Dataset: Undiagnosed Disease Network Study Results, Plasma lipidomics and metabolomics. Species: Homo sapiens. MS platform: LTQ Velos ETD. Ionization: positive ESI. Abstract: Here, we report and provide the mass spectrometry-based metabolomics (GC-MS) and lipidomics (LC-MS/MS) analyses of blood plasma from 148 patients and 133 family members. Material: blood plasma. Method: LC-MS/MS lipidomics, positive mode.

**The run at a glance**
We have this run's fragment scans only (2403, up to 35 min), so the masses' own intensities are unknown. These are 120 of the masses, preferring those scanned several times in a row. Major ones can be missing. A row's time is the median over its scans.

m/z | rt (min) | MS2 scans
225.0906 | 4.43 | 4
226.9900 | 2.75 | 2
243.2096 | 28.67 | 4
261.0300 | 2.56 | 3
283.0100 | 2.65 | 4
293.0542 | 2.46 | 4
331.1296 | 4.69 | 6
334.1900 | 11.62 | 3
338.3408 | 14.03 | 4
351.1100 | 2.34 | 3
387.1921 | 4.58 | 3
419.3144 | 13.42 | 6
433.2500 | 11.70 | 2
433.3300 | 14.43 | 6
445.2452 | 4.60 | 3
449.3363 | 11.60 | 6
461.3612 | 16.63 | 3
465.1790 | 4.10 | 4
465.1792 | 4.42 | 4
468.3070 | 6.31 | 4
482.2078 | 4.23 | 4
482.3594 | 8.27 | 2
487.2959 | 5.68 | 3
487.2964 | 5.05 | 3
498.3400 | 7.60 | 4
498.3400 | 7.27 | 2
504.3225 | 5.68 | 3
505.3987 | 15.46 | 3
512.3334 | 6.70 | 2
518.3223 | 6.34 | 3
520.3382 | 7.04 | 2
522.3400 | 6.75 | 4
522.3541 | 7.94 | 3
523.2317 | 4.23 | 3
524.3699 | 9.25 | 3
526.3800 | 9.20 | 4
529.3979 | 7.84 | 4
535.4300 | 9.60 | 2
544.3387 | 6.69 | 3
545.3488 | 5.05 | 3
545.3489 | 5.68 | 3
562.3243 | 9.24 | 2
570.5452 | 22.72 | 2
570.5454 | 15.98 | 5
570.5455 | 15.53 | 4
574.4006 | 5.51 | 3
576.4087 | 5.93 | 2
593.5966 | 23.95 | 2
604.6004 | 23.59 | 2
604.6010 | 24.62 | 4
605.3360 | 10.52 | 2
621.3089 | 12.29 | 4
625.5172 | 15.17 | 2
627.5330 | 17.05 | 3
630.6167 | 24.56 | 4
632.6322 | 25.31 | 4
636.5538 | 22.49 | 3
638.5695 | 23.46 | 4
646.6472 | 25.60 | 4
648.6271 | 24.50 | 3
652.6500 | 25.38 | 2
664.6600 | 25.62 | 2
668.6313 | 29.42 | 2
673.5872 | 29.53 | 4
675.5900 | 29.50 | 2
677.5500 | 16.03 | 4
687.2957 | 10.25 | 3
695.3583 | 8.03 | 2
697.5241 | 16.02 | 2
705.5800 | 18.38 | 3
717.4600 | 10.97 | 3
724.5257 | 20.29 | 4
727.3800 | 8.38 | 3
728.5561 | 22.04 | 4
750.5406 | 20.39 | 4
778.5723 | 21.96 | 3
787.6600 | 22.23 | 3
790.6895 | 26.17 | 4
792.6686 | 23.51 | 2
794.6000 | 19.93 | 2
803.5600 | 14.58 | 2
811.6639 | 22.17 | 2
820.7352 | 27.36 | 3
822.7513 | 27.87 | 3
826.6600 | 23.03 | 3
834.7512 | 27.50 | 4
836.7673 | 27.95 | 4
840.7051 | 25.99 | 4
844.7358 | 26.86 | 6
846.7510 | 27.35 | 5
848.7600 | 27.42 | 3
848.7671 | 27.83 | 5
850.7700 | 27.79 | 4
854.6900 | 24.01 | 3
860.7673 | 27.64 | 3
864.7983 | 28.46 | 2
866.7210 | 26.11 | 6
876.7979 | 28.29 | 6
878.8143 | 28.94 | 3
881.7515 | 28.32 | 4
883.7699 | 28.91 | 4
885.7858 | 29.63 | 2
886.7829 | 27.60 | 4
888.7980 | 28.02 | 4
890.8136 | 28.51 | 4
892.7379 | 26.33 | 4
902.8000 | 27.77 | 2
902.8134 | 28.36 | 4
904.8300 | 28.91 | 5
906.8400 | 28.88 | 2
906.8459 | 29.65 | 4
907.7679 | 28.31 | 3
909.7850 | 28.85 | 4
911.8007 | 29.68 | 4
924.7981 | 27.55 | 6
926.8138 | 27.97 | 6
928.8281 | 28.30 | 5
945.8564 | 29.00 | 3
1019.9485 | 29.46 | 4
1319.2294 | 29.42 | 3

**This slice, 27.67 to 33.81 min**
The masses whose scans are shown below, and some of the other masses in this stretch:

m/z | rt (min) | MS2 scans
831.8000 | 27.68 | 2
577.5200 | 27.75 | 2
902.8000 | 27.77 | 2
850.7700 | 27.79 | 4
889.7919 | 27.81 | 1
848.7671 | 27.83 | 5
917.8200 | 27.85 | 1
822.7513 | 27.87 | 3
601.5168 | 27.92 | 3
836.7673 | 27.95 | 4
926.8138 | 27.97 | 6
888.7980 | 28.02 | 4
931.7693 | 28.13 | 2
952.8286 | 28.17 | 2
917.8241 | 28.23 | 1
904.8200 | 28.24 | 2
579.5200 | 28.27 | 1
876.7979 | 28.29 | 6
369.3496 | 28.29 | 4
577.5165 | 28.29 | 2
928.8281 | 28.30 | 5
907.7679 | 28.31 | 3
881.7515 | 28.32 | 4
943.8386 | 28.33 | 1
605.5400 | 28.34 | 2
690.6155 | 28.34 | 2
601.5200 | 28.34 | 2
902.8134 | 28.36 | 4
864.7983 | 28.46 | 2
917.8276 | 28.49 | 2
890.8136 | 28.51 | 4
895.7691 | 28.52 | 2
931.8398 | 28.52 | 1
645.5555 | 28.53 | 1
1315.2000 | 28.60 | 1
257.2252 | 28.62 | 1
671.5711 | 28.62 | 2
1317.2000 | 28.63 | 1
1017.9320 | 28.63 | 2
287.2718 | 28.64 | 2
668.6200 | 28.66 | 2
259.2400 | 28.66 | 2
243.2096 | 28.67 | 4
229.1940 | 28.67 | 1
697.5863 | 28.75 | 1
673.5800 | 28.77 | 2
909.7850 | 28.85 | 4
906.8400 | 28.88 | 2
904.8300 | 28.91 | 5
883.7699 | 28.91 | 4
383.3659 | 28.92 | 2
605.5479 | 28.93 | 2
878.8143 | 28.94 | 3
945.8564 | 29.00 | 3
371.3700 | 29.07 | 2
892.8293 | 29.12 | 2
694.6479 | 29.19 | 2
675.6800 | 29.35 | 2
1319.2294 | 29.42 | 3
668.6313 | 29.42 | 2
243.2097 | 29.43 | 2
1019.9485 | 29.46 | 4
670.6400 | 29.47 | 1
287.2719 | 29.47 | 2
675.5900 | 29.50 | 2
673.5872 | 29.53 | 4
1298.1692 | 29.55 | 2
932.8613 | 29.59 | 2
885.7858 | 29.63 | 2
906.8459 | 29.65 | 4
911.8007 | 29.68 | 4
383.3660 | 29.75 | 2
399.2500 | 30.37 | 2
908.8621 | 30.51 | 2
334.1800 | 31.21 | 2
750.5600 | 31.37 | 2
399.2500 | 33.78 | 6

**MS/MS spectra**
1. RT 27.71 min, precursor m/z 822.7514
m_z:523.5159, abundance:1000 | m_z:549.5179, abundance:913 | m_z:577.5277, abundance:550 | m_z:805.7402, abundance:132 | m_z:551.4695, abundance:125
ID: Tentative composition C51H100NO6+. This scan alone may not settle the call.

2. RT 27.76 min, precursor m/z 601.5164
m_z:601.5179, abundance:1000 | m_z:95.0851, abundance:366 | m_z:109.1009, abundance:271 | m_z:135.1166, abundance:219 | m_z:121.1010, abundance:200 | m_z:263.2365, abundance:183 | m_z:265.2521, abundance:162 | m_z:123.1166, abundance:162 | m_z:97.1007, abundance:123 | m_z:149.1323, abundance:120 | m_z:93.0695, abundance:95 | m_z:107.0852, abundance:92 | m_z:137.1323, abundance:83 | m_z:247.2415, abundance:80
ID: C39H69O4+; most likely C39H70O5 as [M+H-H2O]+. No structure assigned. Confidence 0.85.
Peaks:
93.0695 C7H9+
95.0851 C7H11+
97.1007 C7H13+
107.0852 C8H11+
109.1009 C8H13+
121.1010 C9H13+
123.1166 C9H15+
135.1166 C10H15+
137.1323 C10H17+
149.1323 C11H17+
247.2415 C18H31+
263.2365 C18H31O+
265.2521 C18H33O+
601.5179 C39H69O4+ precursor

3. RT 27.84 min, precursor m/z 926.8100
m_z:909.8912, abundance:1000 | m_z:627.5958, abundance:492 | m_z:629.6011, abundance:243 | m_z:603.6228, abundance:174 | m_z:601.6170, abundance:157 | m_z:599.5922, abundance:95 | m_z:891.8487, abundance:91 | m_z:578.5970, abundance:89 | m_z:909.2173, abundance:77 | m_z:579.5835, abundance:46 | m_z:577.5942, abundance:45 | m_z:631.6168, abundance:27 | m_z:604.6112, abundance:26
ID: Tentative composition C59H108NO6+. This scan alone may not settle the call.

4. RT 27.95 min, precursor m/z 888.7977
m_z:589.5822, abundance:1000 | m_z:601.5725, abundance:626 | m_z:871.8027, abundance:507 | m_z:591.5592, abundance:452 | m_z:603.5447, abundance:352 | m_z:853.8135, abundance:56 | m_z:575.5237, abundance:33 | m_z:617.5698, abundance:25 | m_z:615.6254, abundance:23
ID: Tentative composition C56H106NO6+.

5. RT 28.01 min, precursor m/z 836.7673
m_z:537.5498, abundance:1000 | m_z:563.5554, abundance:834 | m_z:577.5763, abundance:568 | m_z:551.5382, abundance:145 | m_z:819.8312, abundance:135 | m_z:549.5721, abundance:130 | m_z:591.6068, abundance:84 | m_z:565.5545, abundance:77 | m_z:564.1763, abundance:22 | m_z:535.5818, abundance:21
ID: Composition C52H102NO6+; not identified further. This scan alone may not settle the call.

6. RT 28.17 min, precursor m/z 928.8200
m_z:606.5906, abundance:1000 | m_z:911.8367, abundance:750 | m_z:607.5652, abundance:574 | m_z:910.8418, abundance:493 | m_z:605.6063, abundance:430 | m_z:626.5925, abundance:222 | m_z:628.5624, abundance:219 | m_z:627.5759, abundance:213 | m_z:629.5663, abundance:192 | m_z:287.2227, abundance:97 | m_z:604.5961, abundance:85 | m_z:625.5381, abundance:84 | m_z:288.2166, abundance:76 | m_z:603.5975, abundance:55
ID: Composition C59H108NO6+; not identified further. The selected precursor is its M+2 isotope peak.

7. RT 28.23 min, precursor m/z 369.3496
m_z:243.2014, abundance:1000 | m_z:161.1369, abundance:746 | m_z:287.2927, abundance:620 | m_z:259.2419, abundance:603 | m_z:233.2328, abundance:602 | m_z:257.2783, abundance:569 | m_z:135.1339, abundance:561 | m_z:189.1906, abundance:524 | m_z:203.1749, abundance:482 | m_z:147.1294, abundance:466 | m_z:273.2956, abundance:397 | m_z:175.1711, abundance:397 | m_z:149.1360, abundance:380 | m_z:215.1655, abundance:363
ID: Tentative composition C27H45+. This scan alone may not settle the call. Much of the strong signal is not assigned to this ion.

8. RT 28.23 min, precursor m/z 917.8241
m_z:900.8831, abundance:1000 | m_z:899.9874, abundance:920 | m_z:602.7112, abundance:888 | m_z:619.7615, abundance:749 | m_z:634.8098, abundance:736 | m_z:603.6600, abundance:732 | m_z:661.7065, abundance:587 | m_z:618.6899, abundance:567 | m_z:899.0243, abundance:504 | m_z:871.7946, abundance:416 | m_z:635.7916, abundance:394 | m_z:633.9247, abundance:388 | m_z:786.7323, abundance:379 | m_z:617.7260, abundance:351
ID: Tentative composition C57H109N2O6+. This scan alone may not settle the call.

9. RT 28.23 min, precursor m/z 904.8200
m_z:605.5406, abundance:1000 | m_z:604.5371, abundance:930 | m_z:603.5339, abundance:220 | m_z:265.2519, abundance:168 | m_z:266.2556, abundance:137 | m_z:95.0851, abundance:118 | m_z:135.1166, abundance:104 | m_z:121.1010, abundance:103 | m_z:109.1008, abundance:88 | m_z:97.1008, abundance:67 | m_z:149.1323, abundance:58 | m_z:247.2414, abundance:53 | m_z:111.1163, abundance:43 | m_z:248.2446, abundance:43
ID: Tentative composition C57H108NO6+. The selected precursor is its M+2 isotope peak.

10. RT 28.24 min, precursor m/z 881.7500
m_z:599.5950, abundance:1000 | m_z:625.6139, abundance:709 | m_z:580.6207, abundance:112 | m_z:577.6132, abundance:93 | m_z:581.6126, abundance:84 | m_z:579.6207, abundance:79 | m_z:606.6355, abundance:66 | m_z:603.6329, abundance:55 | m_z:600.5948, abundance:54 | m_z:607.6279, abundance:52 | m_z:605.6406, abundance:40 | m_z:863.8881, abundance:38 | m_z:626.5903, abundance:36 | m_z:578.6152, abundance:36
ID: C55H102NaO6+; most likely C55H102O6 as [M+Na]+. No structure assigned. Confidence 0.91. Likely class: Glycerolipids. This scan alone may not settle the call.
Peaks:
599.5950 C38H79O4+
625.6139 C40H81O4+

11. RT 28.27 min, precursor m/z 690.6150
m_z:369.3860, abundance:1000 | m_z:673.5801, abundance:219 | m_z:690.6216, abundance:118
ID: Tentative composition C47H80NO2+. This scan alone may not settle the call. Much of the strong signal is not assigned to this ion.

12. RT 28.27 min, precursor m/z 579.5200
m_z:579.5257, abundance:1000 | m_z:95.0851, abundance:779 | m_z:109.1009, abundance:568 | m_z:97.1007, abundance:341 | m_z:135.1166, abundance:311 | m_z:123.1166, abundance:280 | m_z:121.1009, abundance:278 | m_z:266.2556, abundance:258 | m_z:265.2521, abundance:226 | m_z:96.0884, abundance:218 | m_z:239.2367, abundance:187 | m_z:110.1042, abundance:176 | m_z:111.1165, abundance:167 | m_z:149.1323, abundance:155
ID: Fragments with one fitting formula: 149.1323 C11H17+, 135.1166 C10H15+, 123.1166 C9H15+, 121.1009 C9H13+, 111.1165 C8H15+, 109.1009 C8H13+, 97.1007 C7H13+, 95.0851 C7H11+.

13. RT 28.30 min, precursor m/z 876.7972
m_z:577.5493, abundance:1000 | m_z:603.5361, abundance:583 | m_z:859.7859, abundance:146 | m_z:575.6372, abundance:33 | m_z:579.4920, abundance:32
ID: Appears at about the same time as scan 10, and together they fit one molecule, C55H102O6, as [M+Na]+ there and [M+NH4]+ here. The ion is then C55H106NO6+.

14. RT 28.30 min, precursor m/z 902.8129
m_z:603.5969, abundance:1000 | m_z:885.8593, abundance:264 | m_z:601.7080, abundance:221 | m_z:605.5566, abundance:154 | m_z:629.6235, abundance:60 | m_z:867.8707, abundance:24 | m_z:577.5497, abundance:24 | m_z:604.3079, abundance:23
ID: Tentative composition C57H108NO6+.

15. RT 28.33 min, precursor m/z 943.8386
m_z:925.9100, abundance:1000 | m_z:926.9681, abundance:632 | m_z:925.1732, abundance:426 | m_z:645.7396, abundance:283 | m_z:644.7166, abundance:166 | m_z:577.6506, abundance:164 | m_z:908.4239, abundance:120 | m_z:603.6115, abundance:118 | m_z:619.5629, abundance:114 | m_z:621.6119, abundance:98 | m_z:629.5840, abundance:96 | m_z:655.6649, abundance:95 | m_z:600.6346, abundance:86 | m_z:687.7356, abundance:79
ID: Tentative composition C59H111N2O6+. Another ion of the same compound would help confirm this.

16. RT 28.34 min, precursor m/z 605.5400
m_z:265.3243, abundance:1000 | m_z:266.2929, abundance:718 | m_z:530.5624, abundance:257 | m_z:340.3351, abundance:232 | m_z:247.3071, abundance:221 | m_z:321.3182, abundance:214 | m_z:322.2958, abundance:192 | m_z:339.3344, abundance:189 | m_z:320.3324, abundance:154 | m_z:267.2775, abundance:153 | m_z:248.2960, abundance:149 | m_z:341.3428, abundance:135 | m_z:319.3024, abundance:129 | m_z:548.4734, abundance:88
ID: Tentative composition C39H71O4+. The selected precursor is its M+2 isotope peak.

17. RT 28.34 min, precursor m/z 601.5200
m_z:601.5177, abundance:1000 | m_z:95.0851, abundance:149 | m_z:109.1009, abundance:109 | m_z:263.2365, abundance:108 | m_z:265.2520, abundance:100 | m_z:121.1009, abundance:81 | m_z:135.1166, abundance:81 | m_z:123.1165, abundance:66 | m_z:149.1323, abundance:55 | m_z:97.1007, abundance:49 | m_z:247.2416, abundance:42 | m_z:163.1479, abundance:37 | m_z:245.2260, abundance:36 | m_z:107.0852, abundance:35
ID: C39H69O4+; most likely C39H70O5 as [M+H-H2O]+. No structure assigned. Confidence 0.85.
Peaks:
95.0851 C7H11+
97.1007 C7H13+
107.0852 C8H11+
109.1009 C8H13+
121.1009 C9H13+
123.1165 C9H15+
135.1166 C10H15+
149.1323 C11H17+
163.1479 C12H19+
245.2260 C18H29+
247.2416 C18H31+
263.2365 C18H31O+
265.2520 C18H33O+
601.5177 C39H69O4+ precursor

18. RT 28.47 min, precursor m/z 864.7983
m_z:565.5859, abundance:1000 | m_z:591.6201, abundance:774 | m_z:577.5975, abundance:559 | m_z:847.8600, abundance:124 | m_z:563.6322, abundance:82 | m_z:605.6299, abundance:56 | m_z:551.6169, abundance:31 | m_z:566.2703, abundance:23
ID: Composition C54H106NO6+; not identified further. This scan alone may not settle the call.

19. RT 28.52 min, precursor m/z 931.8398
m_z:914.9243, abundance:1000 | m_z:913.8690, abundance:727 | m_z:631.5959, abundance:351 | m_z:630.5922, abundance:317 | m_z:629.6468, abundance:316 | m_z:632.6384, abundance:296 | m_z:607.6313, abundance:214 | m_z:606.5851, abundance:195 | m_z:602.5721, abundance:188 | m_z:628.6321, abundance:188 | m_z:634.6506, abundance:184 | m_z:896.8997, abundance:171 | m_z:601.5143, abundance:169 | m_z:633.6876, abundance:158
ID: Tentative composition C58H111N2O6+. Another ion of the same compound would help confirm this.

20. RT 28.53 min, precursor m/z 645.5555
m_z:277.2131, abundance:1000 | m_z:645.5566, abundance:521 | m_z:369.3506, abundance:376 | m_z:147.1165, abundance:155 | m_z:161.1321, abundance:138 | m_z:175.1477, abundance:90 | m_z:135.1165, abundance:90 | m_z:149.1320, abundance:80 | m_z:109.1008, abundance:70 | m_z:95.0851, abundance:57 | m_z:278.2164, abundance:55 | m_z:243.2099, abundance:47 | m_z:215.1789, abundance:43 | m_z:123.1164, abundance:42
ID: Tentatively the lipid CE 16:1 (C43H74O2, [M+Na]+). Confidence 0.61.
Peaks:
95.0851 C7H11+
109.1008 C8H13+
123.1164 C9H15+
135.1165 C10H15+
147.1165 C11H15+
149.1320 C11H17+
161.1321 C12H17+
175.1477 C13H19+
215.1789 C16H23+
243.2099 C18H27+
277.2131 C16H30NaO2+
369.3506 C27H45+
645.5566 C43H74NaO2+ precursor

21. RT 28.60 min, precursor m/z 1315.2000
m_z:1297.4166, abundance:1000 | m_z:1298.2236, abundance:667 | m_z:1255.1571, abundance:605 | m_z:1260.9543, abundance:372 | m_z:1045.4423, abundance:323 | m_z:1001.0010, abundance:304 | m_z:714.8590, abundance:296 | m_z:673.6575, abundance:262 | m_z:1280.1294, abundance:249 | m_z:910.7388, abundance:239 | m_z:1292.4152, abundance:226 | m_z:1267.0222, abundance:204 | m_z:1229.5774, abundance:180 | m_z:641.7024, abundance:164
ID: Composition C90H156NO4+; not identified further. Another ion of the same compound would help confirm this.

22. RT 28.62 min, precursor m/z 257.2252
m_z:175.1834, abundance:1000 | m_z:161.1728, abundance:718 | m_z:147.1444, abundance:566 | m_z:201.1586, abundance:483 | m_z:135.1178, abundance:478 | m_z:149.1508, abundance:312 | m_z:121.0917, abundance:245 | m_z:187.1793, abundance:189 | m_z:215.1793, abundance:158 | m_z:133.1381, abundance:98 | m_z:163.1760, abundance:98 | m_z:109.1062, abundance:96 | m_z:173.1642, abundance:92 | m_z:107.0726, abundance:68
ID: Composition C19H29+; not identified further. This scan alone may not settle the call. Much of the strong signal is not assigned to this ion.

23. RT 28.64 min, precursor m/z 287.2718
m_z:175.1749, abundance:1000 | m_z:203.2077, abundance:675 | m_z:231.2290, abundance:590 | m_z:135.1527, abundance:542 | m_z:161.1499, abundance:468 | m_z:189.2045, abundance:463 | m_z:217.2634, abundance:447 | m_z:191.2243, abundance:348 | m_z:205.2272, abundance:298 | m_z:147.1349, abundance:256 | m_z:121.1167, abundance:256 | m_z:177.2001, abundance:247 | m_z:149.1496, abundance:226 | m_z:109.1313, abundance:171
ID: Composition C21H35+; not identified further. This scan alone may not settle the call. Much of the strong signal is not assigned to this ion.

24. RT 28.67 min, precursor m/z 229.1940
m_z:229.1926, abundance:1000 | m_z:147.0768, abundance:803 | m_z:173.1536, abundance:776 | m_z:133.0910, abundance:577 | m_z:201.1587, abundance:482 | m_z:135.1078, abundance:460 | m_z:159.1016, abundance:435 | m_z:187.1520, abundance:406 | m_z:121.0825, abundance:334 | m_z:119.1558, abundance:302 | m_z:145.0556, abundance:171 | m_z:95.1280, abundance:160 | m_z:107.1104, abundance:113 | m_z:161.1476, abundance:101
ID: Unassigned.

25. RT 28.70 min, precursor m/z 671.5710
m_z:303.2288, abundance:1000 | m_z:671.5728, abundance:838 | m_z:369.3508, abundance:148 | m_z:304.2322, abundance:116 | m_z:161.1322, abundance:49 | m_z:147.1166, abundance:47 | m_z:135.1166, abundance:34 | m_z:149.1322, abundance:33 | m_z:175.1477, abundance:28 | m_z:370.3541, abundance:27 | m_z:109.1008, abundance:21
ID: Tentatively the lipid CE 18:2 (C45H76O2, [M+Na]+). Confidence 0.57.
Peaks:
147.1166 C11H15+
161.1322 C12H17+
303.2288 C18H32NaO2+
369.3508 C27H45+
671.5728 C45H76NaO2+ precursor

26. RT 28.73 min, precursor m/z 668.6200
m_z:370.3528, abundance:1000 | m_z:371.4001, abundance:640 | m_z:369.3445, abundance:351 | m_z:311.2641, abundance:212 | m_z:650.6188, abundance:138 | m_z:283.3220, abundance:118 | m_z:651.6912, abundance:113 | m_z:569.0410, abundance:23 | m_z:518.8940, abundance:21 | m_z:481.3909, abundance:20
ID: Tentative composition C41H82NO5+. This scan alone may not settle the call.

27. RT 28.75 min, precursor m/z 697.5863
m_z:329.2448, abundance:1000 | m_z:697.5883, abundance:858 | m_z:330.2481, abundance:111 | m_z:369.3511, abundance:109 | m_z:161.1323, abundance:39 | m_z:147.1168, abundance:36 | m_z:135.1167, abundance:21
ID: C47H78NaO2+; most likely C47H78O2 as [M+Na]+. No structure assigned. Confidence 0.95. Likely class: Steroids and steroid derivatives.
Peaks:
329.2448 C20H34NaO2+
369.3511 C27H45+
697.5883 C47H78NaO2+ precursor

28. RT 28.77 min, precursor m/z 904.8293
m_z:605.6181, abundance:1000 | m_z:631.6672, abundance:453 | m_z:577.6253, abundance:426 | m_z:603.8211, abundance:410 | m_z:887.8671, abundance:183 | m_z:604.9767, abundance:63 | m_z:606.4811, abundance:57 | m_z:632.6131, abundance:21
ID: Tentative composition C57H110NO6+.

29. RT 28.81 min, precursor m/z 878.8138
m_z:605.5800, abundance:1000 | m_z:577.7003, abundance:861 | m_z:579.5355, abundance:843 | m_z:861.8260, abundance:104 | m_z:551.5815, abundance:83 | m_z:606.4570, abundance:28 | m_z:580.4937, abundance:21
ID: Tentative composition C55H108NO6+.

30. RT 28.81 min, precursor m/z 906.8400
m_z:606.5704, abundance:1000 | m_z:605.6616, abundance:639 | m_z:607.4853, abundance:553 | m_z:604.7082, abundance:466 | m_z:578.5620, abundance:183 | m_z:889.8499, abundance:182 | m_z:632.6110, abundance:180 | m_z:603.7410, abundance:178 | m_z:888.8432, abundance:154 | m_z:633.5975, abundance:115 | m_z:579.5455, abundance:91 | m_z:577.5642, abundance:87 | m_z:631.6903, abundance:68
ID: Tentative composition C57H110NO6+. The selected precursor is its M+2 isotope peak.

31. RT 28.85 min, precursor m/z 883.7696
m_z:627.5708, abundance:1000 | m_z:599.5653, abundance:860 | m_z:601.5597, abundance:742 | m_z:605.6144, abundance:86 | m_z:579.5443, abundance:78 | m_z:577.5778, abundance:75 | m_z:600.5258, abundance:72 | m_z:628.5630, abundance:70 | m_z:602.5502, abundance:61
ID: Composition C55H104NaO6+; not identified further. This scan alone may not settle the call.

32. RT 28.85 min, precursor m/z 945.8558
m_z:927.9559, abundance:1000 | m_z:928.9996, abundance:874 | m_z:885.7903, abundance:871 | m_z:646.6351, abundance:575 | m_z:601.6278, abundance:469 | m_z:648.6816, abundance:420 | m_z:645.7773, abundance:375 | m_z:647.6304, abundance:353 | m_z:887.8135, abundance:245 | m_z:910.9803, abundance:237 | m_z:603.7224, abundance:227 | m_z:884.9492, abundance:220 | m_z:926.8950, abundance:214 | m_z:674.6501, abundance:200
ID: Tentative composition C59H113N2O6+. Another ion of the same compound would help confirm this.

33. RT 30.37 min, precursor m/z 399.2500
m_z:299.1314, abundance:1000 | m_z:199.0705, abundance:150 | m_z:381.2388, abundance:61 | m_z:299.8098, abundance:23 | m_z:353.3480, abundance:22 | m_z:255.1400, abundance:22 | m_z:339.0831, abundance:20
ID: Composition C18H40O7P+; not identified further. This scan alone may not settle the call. Much of the strong signal is not assigned to this ion.

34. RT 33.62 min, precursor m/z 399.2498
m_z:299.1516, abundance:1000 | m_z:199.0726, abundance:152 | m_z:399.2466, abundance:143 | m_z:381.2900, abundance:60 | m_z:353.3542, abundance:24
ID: Composition C18H40O7P+; not identified further. This scan alone may not settle the call. Much of the strong signal is not assigned to this ion.

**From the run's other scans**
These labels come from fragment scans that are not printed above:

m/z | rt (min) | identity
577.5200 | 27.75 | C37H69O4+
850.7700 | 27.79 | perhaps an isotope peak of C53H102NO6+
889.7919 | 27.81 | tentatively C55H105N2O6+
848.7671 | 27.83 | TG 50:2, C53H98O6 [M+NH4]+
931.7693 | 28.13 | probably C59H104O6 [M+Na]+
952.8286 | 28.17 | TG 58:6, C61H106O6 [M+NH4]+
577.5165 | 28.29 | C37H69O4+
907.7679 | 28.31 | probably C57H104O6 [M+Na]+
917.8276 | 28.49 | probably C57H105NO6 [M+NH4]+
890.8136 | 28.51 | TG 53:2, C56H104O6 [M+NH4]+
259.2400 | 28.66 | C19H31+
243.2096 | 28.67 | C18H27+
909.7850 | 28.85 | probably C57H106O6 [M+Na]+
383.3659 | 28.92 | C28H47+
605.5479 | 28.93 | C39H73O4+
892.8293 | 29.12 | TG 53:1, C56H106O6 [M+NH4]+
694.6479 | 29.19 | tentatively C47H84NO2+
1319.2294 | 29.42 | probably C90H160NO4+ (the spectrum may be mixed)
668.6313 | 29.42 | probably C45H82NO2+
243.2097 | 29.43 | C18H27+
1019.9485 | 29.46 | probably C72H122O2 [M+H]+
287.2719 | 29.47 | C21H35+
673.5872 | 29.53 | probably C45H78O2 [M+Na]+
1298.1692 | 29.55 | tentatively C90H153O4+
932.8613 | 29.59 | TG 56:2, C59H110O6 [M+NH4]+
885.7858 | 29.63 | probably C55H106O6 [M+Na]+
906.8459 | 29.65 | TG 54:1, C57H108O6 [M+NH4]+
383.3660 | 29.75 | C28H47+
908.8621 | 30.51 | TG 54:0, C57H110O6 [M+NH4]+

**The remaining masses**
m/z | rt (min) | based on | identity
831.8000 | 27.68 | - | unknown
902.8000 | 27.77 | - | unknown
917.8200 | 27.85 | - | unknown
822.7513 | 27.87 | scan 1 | tentatively C51H100NO6+
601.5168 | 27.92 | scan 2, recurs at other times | probably C39H70O5 [M+H-H2O]+ (perhaps background, or a peak's tail)
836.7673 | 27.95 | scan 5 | probably C52H102NO6+
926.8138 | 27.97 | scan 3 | tentatively C59H108NO6+
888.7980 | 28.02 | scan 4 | tentatively C56H106NO6+
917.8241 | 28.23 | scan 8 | tentatively C57H109N2O6+
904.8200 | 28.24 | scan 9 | perhaps an isotope peak of C57H108NO6+
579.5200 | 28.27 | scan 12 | unknown
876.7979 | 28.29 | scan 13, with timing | probably [M+NH4]+ of the molecule that gives 881.7515 (C55H102O6)
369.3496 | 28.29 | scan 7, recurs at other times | tentatively C27H45+ (the spectrum may be mixed) (perhaps background, or a peak's tail)
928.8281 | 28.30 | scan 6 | perhaps an isotope peak of C59H108NO6+
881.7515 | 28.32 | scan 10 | probably C55H102O6 [M+Na]+
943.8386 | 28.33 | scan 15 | tentatively C59H111N2O6+
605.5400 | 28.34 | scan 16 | perhaps an isotope peak of C39H71O4+
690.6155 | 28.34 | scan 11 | tentatively C47H80NO2+ (the spectrum may be mixed)
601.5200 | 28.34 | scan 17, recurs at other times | probably C39H70O5 [M+H-H2O]+ (perhaps background, or a peak's tail)
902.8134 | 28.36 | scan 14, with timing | probably [M+NH4]+ of the molecule that gives 907.7679 (C57H104O6)
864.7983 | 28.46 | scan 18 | probably C54H106NO6+
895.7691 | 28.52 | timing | probably [M+Na]+ of the molecule that gives 890.8136 (TG 53:2)
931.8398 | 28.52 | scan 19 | tentatively C58H111N2O6+
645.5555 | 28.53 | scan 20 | tentatively CE 16:1, C43H74O2 [M+Na]+
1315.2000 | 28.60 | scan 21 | probably C90H156NO4+
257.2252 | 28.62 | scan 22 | probably C19H29+ (the spectrum may be mixed)
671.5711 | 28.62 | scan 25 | tentatively CE 18:2, C45H76O2 [M+Na]+
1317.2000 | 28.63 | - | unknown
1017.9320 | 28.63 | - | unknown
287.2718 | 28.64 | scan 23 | probably C21H35+ (the spectrum may be mixed)
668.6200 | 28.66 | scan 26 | tentatively C41H82NO5+
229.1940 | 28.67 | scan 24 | unknown
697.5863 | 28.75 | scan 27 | probably C47H78O2 [M+Na]+
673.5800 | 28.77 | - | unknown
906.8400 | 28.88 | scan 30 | perhaps an isotope peak of C57H110NO6+
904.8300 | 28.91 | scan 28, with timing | probably [M+NH4]+ of the molecule that gives 909.7850 (C57H106O6)
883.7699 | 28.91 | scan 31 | probably C55H104NaO6+
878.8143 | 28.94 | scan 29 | tentatively C55H108NO6+
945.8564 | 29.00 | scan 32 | tentatively C59H113N2O6+
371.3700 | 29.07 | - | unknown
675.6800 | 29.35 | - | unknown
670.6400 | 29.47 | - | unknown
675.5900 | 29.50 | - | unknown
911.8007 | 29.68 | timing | probably [M+Na]+ of the molecule that gives 906.8459 (TG 54:1)
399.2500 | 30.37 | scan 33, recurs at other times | probably C18H40O7P+ (the spectrum may be mixed) (perhaps background, or a peak's tail)
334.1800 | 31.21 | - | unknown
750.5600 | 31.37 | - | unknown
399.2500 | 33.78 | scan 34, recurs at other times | probably C18H40O7P+ (the spectrum may be mixed) (perhaps background, or a peak's tail)

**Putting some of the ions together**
- At 28.31 min, 2 masses probably come from one molecule, C57H104O6: 907.7679 [M+Na]+ and 902.8134 [M+NH4]+.
- At 28.32 min, 2 masses probably come from one molecule, C55H102O6: 881.7515 [M+Na]+ and 876.7979 [M+NH4]+.
- At 28.51 min, 2 masses probably come from one molecule, TG 53:2 (C56H104O6): 890.8136 [M+NH4]+ and 895.7691 [M+Na]+.
- At 28.85 min, 2 masses probably come from one molecule, C57H106O6: 909.7850 [M+Na]+ and 904.8300 [M+NH4]+.
- At 29.65 min, 2 masses probably come from one molecule, TG 54:1 (C57H108O6): 906.8459 [M+NH4]+ and 911.8007 [M+Na]+.